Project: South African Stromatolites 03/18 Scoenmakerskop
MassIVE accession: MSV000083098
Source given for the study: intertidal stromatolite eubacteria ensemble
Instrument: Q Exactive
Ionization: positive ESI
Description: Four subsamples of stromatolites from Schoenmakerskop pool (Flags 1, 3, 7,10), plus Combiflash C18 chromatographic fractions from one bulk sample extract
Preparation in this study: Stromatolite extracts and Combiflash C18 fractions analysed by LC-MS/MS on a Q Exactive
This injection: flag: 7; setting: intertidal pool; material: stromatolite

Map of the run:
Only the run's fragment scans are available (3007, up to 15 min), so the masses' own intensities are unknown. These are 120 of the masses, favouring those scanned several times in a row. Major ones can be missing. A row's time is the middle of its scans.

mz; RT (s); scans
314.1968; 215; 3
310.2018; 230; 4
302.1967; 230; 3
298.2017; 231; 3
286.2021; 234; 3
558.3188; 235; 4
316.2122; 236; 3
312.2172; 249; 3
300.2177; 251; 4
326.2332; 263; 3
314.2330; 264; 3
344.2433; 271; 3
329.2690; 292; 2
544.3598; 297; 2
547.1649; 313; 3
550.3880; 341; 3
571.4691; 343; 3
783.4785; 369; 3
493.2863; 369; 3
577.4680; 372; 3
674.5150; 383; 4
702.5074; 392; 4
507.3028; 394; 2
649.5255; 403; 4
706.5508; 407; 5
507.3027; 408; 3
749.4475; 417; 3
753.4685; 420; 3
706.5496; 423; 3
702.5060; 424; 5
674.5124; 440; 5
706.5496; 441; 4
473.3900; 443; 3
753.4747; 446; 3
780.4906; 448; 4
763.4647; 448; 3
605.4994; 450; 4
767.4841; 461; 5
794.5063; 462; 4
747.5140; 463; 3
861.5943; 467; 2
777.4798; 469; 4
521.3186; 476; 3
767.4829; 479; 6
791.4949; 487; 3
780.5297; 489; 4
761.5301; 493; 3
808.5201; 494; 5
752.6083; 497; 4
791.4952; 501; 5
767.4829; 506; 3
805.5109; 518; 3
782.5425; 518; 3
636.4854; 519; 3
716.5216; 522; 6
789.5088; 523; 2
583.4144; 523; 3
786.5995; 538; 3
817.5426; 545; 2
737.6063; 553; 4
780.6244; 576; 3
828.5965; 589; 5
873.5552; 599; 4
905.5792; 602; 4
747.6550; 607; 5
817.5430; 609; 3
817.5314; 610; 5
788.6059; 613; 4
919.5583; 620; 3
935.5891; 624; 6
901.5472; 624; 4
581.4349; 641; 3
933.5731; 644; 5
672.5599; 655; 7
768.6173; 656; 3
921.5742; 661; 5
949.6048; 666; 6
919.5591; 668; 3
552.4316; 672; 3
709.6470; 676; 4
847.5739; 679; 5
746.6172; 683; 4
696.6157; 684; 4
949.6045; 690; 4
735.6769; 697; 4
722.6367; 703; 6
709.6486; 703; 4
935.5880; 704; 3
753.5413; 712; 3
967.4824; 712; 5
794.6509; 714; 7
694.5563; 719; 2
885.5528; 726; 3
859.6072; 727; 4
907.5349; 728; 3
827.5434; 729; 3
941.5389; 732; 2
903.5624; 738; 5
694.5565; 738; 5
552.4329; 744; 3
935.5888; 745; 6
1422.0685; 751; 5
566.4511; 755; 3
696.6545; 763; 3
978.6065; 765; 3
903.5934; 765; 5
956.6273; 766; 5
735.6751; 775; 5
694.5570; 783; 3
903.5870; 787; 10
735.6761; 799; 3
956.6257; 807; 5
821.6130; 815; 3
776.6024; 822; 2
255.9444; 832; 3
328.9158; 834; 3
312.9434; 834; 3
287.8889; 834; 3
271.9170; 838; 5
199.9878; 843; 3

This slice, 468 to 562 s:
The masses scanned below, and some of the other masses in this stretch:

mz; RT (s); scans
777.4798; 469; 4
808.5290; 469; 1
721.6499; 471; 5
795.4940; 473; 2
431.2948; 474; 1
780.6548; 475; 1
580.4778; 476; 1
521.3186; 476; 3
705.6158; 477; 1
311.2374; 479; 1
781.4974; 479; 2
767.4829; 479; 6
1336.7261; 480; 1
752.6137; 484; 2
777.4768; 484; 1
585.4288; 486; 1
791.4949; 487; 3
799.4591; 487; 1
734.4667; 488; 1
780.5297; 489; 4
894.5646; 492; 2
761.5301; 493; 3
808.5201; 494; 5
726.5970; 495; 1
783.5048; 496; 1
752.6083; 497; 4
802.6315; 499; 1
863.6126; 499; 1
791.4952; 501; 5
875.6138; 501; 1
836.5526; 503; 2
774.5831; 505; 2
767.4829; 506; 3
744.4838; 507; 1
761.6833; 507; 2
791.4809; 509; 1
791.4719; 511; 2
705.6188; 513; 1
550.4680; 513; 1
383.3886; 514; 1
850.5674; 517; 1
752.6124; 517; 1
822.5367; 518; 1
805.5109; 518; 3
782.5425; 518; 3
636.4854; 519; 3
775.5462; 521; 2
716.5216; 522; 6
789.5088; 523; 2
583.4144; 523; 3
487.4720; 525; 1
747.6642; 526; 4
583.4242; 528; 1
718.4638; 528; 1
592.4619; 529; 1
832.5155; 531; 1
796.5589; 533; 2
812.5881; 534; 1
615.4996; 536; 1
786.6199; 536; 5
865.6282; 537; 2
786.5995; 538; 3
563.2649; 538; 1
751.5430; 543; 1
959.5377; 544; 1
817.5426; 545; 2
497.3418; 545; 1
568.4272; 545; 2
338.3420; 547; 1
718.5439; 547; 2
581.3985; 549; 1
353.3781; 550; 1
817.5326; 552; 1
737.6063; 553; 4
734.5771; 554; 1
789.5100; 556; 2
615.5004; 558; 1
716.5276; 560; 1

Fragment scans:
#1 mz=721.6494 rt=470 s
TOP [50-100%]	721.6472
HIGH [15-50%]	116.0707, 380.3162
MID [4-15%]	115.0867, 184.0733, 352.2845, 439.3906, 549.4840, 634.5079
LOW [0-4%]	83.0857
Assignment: Small ions: 116.0707 C5H10NO2+, 115.0867 C5H11N2O+, 83.0857 C6H11+. No confident formula. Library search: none.

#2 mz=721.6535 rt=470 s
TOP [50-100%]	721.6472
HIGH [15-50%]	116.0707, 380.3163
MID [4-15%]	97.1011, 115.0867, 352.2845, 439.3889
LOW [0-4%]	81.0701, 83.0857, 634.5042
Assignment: Small ions: 116.0707 C5H10NO2+, 115.0867 C5H11N2O+, 97.1011 C7H13+, 83.0857 C6H11+, 81.0701 C6H9+. No confident formula. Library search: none.

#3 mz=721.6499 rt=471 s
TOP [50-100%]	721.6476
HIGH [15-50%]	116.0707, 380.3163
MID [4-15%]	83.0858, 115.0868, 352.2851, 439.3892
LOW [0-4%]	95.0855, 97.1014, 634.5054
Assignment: Small ions: 116.0707 C5H10NO2+, 115.0868 C5H11N2O+, 97.1014 C7H13+, 95.0855 C7H11+, 83.0858 C6H11+. No confident formula. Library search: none.

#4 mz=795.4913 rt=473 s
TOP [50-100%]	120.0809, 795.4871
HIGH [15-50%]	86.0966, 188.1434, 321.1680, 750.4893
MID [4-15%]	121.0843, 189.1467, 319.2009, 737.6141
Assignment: Ion formula probably C44H67N4O9+. Another ion of the same compound would help confirm this. Estimated probability 0.54.
Fragment ions:
  795.4871: C44H67N4O9+ (precursor)
  321.1680: C16H23N3O4+•
  319.2009: C18H27N2O3+
  188.1434: C13H18N+
  120.0809: C8H10N+
  86.0966: C5H12N+

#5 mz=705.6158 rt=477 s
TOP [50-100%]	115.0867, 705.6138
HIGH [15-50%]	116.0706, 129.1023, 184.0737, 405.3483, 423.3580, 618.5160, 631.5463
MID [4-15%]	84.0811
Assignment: Small ions: 129.1023 C6H13N2O+, 116.0706 C5H10NO2+, 115.0867 C5H11N2O+, 84.0811 C5H10N+. No confident formula. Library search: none.

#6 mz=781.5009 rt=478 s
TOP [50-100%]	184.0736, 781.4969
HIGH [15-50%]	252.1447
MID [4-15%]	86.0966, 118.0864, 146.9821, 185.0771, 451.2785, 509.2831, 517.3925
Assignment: Small ions: 118.0864 C5H12NO2+, 86.0966 C5H12N+. No confident formula. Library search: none.

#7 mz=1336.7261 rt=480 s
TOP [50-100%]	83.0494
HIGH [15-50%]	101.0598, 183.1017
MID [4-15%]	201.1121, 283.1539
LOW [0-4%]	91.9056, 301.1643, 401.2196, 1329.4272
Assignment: Small ions: 101.0598 C5H9O2+, 83.0494 C5H7O+. No confident formula. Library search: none.

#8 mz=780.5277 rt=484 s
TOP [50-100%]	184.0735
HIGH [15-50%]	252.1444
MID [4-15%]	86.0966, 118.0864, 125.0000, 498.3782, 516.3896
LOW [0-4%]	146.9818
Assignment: Small ions: 118.0864 C5H12NO2+, 86.0966 C5H12N+. No confident formula. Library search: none.

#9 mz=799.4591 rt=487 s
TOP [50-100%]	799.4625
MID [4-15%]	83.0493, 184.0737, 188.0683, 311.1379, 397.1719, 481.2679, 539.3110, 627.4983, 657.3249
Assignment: Small ions: 83.0493 C5H7O+. No confident formula. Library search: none.

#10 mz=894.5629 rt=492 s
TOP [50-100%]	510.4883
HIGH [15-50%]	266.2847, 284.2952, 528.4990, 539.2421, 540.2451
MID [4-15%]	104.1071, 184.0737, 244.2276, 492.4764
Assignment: Small ions: 104.1071 C5H14NO+. No confident formula. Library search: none.

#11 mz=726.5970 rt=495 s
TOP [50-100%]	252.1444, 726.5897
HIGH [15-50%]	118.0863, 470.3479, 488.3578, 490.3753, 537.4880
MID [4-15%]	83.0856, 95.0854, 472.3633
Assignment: Small ions: 118.0863 C5H12NO2+, 95.0854 C7H11+, 83.0856 C6H11+. No confident formula. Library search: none.

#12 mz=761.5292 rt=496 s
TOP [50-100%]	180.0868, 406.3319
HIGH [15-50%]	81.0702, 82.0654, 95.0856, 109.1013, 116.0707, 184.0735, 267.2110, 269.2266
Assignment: Small ions: 116.0707 C5H10NO2+, 109.1013 C8H13+, 95.0856 C7H11+, 82.0654 C5H8N+, 81.0702 C6H9+. No confident formula. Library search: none.

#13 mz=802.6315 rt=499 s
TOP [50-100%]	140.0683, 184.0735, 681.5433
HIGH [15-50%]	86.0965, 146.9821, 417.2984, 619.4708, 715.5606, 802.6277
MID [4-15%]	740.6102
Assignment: Tentatively the lipid PC 37:1 (C45H88NO8P, [M+H]+). Estimated probability 0.53.
Fragment ions:
  802.6277: C45H89NO8P+ (precursor)
  681.5433: C37H78O8P+
  619.4708: C34H68O7P+
  184.0735: C5H15NO4P+
  86.0965: C5H12N+

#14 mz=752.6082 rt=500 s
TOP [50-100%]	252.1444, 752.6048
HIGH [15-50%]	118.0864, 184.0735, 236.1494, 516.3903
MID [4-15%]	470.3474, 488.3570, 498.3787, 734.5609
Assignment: Small ions: 118.0864 C5H12NO2+. No confident formula. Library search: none.

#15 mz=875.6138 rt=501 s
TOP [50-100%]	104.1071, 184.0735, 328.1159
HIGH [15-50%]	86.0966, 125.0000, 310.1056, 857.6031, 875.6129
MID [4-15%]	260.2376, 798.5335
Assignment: Ion formula probably C46H88N2O11P+. Estimated probability 0.88.
Fragment ions:
  875.6129: C46H88N2O11P+ (precursor)
  857.6031: C46H86N2O10P+ (loss of H2O)
  328.1159: C11H23NO8P+
  310.1056: C11H21NO7P+
  260.2376: C18H30N+
  184.0735: C5H15NO4P+
  125.0000: C2H6O4P+
  104.1071: C5H14NO+
  86.0966: C5H12N+

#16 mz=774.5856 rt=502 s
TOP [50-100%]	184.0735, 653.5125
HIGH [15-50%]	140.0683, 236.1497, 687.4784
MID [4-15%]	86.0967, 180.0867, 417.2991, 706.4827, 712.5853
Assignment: Small ions: 86.0967 C5H12N+. No confident formula. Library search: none.

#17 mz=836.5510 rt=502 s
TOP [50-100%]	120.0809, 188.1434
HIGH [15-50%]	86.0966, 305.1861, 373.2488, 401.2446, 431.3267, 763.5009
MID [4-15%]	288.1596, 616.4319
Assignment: Small ions: 120.0809 C8H10N+, 86.0966 C5H12N+. No confident formula. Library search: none.

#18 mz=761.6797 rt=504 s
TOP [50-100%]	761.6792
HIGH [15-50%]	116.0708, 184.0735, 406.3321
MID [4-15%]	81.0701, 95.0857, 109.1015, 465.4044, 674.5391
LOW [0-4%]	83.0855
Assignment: Small ions: 116.0708 C5H10NO2+, 109.1015 C8H13+, 95.0857 C7H11+, 83.0855 C6H11+, 81.0701 C6H9+. No confident formula. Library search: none.

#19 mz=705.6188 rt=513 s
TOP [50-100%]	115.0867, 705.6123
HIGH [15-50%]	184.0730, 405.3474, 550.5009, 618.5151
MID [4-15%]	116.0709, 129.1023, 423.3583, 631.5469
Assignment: Small ions: 129.1023 C6H13N2O+, 116.0709 C5H10NO2+, 115.0867 C5H11N2O+. No confident formula. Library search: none.

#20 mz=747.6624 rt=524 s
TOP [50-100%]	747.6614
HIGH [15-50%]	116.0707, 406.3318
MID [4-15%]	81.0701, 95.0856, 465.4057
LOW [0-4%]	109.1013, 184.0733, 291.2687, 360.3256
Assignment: Small ions: 116.0707 C5H10NO2+, 109.1013 C8H13+, 95.0856 C7H11+, 81.0701 C6H9+. Ranked ion formulas (unconfirmed): C46H87N2O5+, score 0.49. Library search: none.

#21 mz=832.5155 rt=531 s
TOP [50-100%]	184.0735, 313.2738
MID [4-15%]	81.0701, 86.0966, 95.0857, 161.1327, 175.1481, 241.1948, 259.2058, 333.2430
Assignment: Small ions: 161.1327 C12H17+, 95.0857 C7H11+, 86.0966 C5H12N+, 81.0701 C6H9+. No confident formula. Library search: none.

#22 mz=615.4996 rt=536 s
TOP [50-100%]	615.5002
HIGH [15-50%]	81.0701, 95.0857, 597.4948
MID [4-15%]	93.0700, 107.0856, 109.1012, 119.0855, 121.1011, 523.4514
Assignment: Ion formula probably C39H67O5+. Estimated probability 0.83.
Fragment ions:
  615.5002: C39H67O5+ (precursor)
  523.4514: C36H59O2+ (loss of C3H8O3)
  121.1011: C9H13+
  119.0855: C9H11+
  109.1012: C8H13+
  107.0856: C8H11+
  95.0857: C7H11+
  93.0700: C7H9+
  81.0701: C6H9+

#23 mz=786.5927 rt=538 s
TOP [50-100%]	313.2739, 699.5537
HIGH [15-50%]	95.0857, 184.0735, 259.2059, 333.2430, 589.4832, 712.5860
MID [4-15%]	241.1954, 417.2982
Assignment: Small ions: 95.0857 C7H11+. No confident formula. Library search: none.

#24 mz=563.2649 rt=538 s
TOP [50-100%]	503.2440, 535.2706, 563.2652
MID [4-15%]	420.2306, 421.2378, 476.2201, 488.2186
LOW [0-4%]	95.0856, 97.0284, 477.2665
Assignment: Ion formula probably C34H35N4O4+. Estimated probability 0.82. Likely class: Tetrapyrroles and derivatives.
Fragment ions:
  563.2652: C34H35N4O4+ (precursor)
  535.2706: C33H35N4O3+ (loss of CO)
  503.2440: C32H31N4O2+ (loss of C2H4O2)
  476.2201: C30H28N4O2+•
Chance of each structure for C34H34N4O4 [M+H]+:
  C=CC1=C(C)c2cc3[nH]c(cc4nc(cc5[nH]c(cc1n2)c(C)c5CCC(=O)O)C(CCOC=O)=C4C)c(C)c3C=C, p=17%
  not listed, p=83%

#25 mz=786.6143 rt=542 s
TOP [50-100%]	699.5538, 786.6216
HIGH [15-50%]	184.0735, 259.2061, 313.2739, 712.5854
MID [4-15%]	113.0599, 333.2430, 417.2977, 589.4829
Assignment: Small ions: 113.0599 C6H9O2+. No confident formula. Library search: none.

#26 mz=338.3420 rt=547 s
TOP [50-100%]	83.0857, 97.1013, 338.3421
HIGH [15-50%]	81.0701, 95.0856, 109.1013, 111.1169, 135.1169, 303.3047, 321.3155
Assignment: C22H44NO+; most likely C22H43NO as [M+H]+. No structure assigned. Estimated probability 0.97. Likely class: Fatty Acyls.
Fragment ions:
  338.3421: C22H44NO+ (precursor)
  321.3155: C22H41O+ (loss of NH3)
  303.3047: C22H39+ (loss of H2O + NH3)
  135.1169: C10H15+
  111.1169: C8H15+
  109.1013: C8H13+
  97.1013: C7H13+
  95.0856: C7H11+
  83.0857: C6H11+
  81.0701: C6H9+

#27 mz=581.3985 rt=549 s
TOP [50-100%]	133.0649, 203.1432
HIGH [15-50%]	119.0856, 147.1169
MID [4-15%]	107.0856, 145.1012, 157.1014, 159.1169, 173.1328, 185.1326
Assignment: The ion is C40H53O3+. Estimated probability 0.96. Likely class: Prenol lipids.
Fragment ions:
  203.1432: C14H19O+
  185.1326: C14H17+
  173.1328: C13H17+
  159.1169: C12H15+
  157.1014: C12H13+
  147.1169: C11H15+
  145.1012: C11H13+
  133.0649: C9H9O+
  119.0856: C9H11+
  107.0856: C8H11+

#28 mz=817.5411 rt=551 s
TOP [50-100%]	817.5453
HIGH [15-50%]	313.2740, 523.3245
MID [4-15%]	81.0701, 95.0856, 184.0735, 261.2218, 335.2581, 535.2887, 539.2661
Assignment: Small ions: 95.0856 C7H11+, 81.0701 C6H9+. No confident formula. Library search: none.

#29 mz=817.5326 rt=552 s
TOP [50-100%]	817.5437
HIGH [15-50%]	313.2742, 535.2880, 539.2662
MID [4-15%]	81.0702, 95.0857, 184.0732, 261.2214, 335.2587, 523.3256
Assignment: Small ions: 95.0857 C7H11+, 81.0702 C6H9+. No confident formula. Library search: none.

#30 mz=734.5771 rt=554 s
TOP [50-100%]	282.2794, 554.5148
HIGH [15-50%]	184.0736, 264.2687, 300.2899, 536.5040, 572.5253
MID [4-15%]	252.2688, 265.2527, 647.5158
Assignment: C40H80NO10+; most likely C40H79NO10 as [M+H]+. No structure assigned. Estimated probability 0.99. Likely class: Sphingolipids.
Fragment ions:
  572.5253: C34H70NO5+
  554.5148: C34H68NO4+
  536.5040: C34H66NO3+
  300.2899: C18H38NO2+
  282.2794: C18H36NO+
  265.2527: C18H33O+
  264.2687: C18H34N+
  252.2688: C17H34N+

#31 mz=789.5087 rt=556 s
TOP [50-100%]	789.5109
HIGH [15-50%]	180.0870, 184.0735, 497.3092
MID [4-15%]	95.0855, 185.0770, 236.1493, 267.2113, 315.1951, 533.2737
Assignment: Small ions: 95.0855 C7H11+. No confident formula. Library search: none.

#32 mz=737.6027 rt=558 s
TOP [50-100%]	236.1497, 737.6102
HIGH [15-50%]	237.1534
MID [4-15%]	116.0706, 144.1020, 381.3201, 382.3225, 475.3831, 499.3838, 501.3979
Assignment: Small ions: 144.1020 C7H14NO2+, 116.0706 C5H10NO2+. No confident formula. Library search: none.

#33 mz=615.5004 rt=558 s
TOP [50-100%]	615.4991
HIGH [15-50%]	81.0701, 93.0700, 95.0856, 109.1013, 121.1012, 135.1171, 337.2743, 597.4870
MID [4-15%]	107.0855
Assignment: C39H67O5+; most likely C39H66O5 as [M+H]+. No structure assigned. Estimated probability 0.94. Likely class: Glycerolipids.
Fragment ions:
  615.4991: C39H67O5+ (precursor)
  597.4870: C39H65O4+ (loss of H2O)
  337.2743: C21H37O3+
  135.1171: C10H15+
  121.1012: C9H13+
  109.1013: C8H13+
  107.0855: C8H11+
  95.0856: C7H11+
  93.0700: C7H9+
  81.0701: C6H9+

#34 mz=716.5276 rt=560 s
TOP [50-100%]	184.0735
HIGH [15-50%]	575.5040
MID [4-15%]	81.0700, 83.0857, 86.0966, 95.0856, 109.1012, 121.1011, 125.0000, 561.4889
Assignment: Small ions: 121.1011 C9H13+, 95.0856 C7H11+, 86.0966 C5H12N+, 81.0700 C6H9+. No confident formula. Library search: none.

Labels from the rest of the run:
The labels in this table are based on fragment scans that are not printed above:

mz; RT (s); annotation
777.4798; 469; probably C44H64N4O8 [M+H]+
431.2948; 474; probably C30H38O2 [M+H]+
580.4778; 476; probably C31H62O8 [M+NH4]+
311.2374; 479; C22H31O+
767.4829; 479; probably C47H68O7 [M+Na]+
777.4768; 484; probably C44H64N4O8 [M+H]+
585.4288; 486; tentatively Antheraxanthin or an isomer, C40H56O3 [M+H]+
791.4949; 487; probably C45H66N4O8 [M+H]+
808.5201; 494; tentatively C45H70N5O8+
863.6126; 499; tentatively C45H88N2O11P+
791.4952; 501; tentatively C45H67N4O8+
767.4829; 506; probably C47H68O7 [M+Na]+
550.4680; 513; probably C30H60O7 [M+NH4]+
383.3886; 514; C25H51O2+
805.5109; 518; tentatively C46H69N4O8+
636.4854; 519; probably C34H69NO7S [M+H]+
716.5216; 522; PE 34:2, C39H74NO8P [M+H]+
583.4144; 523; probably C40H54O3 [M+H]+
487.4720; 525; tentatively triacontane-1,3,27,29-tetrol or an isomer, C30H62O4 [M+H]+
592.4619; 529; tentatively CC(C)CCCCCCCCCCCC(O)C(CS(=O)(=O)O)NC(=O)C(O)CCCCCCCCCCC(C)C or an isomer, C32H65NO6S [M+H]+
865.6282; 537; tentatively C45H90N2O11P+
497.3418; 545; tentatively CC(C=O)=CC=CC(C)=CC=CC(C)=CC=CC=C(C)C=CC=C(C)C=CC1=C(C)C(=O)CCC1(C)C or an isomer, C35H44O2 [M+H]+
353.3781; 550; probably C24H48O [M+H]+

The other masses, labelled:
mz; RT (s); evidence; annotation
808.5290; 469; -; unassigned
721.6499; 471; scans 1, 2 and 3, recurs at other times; unassigned (perhaps background, or a peak's tail)
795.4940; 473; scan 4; tentatively C44H67N4O9+
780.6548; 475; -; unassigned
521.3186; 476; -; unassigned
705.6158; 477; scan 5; unassigned
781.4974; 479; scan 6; unassigned
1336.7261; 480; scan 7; unassigned
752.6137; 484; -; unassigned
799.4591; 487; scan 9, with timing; probably [M+Na]+ of the molecule that gives 777.4768 (C44H64N4O8)
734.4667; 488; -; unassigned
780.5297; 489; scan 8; unassigned
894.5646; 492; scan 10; unassigned
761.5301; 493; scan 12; unassigned
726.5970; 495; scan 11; unassigned
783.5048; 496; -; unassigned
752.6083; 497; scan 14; unassigned
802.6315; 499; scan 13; tentatively PC 37:1, C45H88NO8P [M+H]+
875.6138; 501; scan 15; tentatively C46H88N2O11P+
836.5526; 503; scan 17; unassigned
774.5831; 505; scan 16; unassigned
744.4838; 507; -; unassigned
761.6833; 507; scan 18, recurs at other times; unassigned (perhaps background, or a peak's tail)
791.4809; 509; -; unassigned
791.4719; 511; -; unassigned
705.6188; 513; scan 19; unassigned
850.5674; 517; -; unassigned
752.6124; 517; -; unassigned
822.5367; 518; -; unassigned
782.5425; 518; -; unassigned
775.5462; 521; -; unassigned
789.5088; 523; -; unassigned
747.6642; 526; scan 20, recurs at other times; unassigned (perhaps background, or a peak's tail)
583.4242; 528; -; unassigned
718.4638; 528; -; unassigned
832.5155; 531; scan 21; unassigned
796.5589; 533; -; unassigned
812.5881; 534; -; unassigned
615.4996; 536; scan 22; tentatively C39H67O5+
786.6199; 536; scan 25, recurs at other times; unassigned (perhaps background, or a peak's tail)
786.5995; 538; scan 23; unassigned
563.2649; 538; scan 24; tentatively C34H35N4O4+
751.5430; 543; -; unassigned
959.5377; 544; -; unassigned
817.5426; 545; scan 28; unassigned
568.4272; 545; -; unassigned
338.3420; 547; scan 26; probably C22H43NO [M+H]+
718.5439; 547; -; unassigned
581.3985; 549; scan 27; C40H53O3+
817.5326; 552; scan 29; unassigned
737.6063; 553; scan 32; unassigned
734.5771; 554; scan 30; probably C40H79NO10 [M+H]+
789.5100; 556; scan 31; unassigned
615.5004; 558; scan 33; probably C39H66O5 [M+H]+
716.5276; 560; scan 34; unassigned

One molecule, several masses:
- At 484 s, 2 masses probably come from one molecule, C44H64N4O8: 777.4768 [M+H]+ and 799.4591 [M+Na]+.